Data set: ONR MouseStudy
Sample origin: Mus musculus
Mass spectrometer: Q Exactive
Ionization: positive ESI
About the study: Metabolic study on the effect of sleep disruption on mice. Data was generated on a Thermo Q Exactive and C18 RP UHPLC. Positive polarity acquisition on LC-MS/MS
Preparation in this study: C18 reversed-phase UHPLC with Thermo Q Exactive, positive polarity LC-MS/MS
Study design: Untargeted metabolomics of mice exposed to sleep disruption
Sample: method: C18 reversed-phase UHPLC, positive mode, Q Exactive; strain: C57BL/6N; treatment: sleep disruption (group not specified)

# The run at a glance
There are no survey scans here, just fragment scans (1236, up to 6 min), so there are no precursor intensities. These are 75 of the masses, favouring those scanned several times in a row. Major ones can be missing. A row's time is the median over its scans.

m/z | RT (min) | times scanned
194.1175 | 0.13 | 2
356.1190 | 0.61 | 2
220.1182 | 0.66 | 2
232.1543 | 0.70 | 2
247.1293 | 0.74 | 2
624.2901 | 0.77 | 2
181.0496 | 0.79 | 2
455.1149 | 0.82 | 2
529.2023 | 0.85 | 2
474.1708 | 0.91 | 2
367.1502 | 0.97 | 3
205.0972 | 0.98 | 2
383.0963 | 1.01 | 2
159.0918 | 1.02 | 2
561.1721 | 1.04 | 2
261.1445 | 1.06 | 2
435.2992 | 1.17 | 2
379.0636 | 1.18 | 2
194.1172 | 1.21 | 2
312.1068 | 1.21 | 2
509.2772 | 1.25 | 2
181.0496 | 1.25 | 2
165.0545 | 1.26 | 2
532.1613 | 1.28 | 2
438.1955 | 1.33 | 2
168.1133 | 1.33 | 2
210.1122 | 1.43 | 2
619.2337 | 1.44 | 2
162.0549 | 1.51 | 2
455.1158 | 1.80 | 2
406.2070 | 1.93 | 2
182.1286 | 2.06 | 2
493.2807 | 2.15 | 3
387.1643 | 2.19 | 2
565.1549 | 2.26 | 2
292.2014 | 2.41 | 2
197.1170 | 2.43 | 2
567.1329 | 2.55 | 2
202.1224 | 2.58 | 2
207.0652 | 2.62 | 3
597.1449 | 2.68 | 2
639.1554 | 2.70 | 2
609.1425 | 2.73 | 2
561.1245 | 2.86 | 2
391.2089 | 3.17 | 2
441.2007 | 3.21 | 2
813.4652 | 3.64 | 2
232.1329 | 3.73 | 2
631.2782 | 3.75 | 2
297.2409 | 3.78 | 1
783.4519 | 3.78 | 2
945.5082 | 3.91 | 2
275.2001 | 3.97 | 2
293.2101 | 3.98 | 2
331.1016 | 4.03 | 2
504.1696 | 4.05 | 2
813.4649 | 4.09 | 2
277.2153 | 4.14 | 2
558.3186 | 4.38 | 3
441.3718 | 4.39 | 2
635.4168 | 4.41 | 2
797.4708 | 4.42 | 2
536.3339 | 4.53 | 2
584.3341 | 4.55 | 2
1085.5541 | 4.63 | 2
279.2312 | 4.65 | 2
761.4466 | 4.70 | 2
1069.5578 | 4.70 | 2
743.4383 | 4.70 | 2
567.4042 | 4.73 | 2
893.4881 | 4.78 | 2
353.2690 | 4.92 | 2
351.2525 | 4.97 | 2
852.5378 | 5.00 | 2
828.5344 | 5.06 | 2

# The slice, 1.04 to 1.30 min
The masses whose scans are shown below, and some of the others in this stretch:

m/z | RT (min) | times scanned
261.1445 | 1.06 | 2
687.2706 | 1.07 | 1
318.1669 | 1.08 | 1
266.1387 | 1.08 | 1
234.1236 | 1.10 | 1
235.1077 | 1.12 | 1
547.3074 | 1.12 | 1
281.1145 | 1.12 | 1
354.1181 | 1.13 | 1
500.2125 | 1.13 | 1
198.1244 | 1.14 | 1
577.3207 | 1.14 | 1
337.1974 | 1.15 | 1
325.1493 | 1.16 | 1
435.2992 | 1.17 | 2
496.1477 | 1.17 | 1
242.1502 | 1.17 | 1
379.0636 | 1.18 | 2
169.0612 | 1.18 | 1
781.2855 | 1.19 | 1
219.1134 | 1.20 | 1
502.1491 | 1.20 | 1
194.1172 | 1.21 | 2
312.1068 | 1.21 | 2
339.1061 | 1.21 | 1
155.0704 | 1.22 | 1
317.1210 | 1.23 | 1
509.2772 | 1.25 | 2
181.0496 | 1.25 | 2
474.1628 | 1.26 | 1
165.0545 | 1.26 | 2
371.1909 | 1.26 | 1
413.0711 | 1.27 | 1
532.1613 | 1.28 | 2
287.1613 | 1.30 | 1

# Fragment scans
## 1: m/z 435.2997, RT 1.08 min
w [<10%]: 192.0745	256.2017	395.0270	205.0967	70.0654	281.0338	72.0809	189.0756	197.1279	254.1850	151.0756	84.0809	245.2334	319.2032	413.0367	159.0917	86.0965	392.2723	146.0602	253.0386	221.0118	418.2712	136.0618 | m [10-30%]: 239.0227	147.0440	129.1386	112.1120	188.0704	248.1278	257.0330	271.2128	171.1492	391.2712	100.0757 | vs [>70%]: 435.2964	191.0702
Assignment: Low-mass fragments fit 129.1386 C7H17N2+, 112.1120 C7H14N+, 84.0809 C5H10N+, 72.0809 C4H10N+, 70.0654 C4H8N+.

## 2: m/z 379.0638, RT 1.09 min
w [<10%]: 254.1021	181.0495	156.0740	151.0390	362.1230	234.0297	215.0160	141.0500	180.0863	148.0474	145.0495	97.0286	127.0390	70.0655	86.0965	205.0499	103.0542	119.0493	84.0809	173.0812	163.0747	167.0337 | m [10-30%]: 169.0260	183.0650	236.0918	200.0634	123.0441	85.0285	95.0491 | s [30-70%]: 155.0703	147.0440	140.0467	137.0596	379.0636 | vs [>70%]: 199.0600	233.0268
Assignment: Likely Coumaroyl + C6H9O8, O=C(C=Cc1ccc(O)cc1)OC(C(=O)O)C(O)C(O)C(O)C(=O)O (C15H16O10, [M+Na]+). Confidence 0.76.
Candidates for C15H16O10 [M+Na]+, with the chance of each: Coumaroyl + C6H9O8, O=C(C=Cc1ccc(O)cc1)OC(C(=O)O)C(O)C(O)C(O)C(=O)O 0.76; other 0.24

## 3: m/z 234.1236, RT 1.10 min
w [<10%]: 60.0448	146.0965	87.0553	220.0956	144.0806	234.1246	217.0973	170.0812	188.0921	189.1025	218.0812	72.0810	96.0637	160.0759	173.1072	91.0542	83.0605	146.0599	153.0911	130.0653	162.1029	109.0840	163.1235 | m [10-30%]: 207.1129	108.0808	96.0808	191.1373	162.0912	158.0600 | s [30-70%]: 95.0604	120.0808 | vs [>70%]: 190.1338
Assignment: Losses from the precursor: HCN to 207.1129, CO2 to 190.1338. Fragment formulas: 190.1338 C11H16N3+, 120.0808 C8H10N+, 95.0604 C5H7N2+. Tentatively Cc1ccc(C)n1C(Cc1cnc[nH]1)C(=O)O (C12H15N3O2, [M+H]+). Confidence 0.67.
Candidates for C12H15N3O2 [M+H]+, with the chance of each: Cc1ccc(C)n1C(Cc1cnc[nH]1)C(=O)O 0.67; other 0.33

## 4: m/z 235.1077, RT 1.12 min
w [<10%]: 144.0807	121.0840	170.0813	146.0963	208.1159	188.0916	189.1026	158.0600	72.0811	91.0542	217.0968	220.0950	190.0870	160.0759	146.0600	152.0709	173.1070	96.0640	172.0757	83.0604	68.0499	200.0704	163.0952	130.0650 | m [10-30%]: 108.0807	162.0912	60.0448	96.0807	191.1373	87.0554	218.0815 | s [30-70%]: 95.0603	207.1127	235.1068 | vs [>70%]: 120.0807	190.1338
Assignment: Losses from the precursor: NH3 to 218.0815, CO to 207.1127. Ion C12H15N2O3+, likely [M+H]+ of C12H14N2O3; structure open. Confidence 0.75.
Candidates, with the chance of each: CYCLO(-PHE-SER), O=C1NC(Cc2ccccc2)C(=O)NC1CO as [M+H]+ 0.40; Ser-phe, NC(CO)C(=O)NC(Cc1ccccc1)C(=O)O as [M+H-H2O]+ 0.06; other 0.54

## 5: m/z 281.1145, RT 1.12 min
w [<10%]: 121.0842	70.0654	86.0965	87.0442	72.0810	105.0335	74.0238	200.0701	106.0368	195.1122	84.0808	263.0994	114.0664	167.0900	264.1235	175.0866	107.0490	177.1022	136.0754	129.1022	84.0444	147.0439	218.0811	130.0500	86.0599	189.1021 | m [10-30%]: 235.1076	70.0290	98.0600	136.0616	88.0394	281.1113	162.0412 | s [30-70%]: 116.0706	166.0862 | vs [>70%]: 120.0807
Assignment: Peaks explained: 120.0807 C8H10N+, 116.0706 C5H10NO2+. [M+H]+ of C13H16N2O5; a weak lead is Asp-Phe, NC(CC(=O)O)C(=O)NC(Cc1ccccc1)C(=O)O or something close to it. Confidence 0.55.

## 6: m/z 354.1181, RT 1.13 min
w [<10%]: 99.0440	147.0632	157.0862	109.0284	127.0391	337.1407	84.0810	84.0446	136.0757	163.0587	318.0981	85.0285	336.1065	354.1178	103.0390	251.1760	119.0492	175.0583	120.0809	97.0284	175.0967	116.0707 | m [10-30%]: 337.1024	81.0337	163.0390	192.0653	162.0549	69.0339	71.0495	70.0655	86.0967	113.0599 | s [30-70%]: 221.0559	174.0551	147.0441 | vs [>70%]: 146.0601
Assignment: Losses from the precursor: C6H10O5 to 192.0653, C6H12O6 to 174.0551. Ion C16H20NO8+, likely [M+H]+ of C16H19NO8; structure open. Confidence 0.74.
Candidates for C16H19NO8 [M+H]+, with the chance of each: 2-oxindole-3-acetyl-glucose, O=C(CC1C(=O)Nc2ccccc21)OC1OC(CO)C(O)C(O)C1O 0.14; O=C(Cc1c[nH]c2ccc(O)cc12)OC1C(O)C(O)C(O)C(O)C1O (in silico) 0.10; other 0.76

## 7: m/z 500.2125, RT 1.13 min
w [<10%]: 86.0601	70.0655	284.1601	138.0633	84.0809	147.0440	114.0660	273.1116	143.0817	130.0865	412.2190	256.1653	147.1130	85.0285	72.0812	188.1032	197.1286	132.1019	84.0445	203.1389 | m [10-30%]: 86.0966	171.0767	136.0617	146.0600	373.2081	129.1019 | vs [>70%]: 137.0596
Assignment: Ion formula C23H34NO11+; adduct and structure open. This scan alone may not settle the call. Confidence 0.95.

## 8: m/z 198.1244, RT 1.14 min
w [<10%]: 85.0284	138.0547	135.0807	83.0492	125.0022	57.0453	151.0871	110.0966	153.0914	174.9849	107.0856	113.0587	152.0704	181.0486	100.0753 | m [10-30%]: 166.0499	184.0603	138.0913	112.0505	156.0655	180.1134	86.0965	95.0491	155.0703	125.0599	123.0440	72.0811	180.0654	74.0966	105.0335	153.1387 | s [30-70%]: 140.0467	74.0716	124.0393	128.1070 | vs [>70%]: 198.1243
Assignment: Losses from the precursor: H2O to 180.1134. Ion C9H16N3O2+, likely [M+H]+ of C9H15N3O2; structure open. This scan alone may not settle the call. Confidence 0.74.

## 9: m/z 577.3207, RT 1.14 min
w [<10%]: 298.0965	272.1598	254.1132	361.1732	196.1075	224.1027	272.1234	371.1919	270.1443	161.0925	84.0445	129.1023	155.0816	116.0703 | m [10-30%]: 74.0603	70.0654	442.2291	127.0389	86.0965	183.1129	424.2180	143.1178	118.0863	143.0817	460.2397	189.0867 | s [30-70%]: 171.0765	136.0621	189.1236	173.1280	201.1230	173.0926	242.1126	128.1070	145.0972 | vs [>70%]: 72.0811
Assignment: [M+H]+ of C24H44N6O10; a weak lead is CC(NC(=O)C(NC(=O)C(CO)NC(=O)C(NC(=O)C(N)C(C)C)C(C)O)C(C)O)C(=O)NC(C(=O)O)C(C)C or something close to it. Confidence 0.61. Class: Carboxylic acids and derivatives. This scan alone may not settle the call.

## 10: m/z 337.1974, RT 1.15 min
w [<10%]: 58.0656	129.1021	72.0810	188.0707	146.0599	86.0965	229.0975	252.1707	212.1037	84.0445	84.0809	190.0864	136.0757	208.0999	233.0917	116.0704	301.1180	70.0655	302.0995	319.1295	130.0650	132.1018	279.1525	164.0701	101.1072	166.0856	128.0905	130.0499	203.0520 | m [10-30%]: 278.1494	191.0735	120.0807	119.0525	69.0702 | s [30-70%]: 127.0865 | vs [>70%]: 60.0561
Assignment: Low-mass fragments fit 120.0807 C8H10N+, 86.0965 C5H12N+, 72.0810 C4H10N+, 69.0702 C5H9+, 58.0656 C3H8N+.

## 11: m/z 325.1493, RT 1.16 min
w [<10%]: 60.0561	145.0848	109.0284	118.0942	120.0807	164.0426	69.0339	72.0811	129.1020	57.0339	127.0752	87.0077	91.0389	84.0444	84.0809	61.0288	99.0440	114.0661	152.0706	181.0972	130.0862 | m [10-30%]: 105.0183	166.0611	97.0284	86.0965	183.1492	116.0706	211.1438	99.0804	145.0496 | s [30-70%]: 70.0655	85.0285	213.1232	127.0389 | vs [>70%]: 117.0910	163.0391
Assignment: Low-mass fragments fit 116.0706 C5H10NO2+, 105.0183 C3H5O4+, 86.0965 C5H12N+, 85.0285 C4H5O2+, 70.0655 C4H8N+.

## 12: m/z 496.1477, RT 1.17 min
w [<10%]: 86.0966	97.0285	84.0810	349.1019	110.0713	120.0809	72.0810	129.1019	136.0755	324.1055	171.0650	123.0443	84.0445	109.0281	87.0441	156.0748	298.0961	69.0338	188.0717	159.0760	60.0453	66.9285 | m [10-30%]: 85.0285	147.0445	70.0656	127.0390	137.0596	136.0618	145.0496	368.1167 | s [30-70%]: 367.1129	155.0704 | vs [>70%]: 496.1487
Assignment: Low-mass fragments fit 155.0704 C8H11O3+, 97.0285 C5H5O2+, 86.0966 C5H12N+, 85.0285 C4H5O2+, 70.0656 C4H8N+.

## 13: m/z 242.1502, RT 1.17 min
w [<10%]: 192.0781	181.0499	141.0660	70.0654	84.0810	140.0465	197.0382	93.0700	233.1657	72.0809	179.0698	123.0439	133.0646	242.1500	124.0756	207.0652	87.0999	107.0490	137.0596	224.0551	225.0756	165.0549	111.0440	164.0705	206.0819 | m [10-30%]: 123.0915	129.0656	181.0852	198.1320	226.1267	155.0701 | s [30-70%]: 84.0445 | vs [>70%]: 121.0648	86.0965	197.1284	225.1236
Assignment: Losses from the precursor: NH3 to 225.1236, CH3NO to 197.1284. [M+H]+ of C11H19N3O3; a weak lead is CC(C)CC1NC(=O)C(CCC(N)=O)NC1=O or something close to it. Confidence 0.50. Class: Carboxylic acids and derivatives.

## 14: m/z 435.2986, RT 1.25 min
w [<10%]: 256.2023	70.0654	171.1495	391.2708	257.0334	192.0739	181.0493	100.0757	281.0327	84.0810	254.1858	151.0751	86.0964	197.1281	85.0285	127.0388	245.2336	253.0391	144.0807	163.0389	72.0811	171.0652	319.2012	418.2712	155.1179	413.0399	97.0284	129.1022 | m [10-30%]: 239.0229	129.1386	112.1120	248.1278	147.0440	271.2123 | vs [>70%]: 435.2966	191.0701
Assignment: Low-mass fragments fit 171.1495 C9H19N2O+, 129.1386 C7H17N2+, 112.1120 C7H14N+, 84.0810 C5H10N+, 70.0654 C4H8N+.

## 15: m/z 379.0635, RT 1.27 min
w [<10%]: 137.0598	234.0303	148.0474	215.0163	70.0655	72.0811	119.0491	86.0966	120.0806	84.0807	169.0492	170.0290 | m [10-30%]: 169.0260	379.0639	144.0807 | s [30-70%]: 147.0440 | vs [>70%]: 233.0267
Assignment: Tentatively Coumaroyl + C6H9O8, O=C(C=Cc1ccc(O)cc1)OC(C(=O)O)C(O)C(O)C(O)C(=O)O (C15H16O10, [M+Na]+). Confidence 0.64.
Candidates for C15H16O10 [M+Na]+, with the chance of each: Coumaroyl + C6H9O8, O=C(C=Cc1ccc(O)cc1)OC(C(=O)O)C(O)C(O)C(O)C(=O)O 0.64; other 0.36

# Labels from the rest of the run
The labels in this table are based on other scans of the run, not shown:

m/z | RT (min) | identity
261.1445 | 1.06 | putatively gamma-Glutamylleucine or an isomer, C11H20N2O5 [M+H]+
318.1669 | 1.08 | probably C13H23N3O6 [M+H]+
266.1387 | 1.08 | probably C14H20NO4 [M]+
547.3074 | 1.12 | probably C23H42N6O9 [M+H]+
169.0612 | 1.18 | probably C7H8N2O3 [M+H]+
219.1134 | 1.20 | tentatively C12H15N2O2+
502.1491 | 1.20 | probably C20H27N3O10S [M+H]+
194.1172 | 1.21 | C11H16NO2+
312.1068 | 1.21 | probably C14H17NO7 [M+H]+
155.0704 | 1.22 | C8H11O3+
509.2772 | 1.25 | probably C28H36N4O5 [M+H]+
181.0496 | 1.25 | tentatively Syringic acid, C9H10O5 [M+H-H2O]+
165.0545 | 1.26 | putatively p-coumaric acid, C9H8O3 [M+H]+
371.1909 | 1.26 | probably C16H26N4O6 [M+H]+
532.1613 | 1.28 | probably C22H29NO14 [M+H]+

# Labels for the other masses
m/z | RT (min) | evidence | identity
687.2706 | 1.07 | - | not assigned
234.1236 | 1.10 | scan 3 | tentatively Cc1ccc(C)n1C(Cc1cnc[nH]1)C(=O)O, C12H15N3O2 [M+H]+
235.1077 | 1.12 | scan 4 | probably C12H14N2O3 [M+H]+
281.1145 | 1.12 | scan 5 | tentatively Asp-Phe or an isomer, C13H16N2O5 [M+H]+
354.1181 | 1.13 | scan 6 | probably C16H19NO8 [M+H]+
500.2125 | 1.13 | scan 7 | probably C23H34NO11+
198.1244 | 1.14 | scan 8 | probably C9H15N3O2 [M+H]+
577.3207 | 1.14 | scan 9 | tentatively CC(NC(=O)C(NC(=O)C(CO)NC(=O)C(NC(=O)C(N)C(C)C)C(C)O)C(C)O)C(=O)NC(C(=O)O)C(C)C or an isomer, C24H44N6O10 [M+H]+
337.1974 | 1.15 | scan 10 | not assigned
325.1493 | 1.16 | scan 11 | not assigned
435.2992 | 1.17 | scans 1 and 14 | not assigned
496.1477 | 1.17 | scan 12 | not assigned
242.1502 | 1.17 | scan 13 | tentatively CC(C)CC1NC(=O)C(CCC(N)=O)NC1=O or an isomer, C11H19N3O3 [M+H]+
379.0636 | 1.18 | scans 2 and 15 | likely Coumaroyl + C6H9O8, C15H16O10 [M+Na]+
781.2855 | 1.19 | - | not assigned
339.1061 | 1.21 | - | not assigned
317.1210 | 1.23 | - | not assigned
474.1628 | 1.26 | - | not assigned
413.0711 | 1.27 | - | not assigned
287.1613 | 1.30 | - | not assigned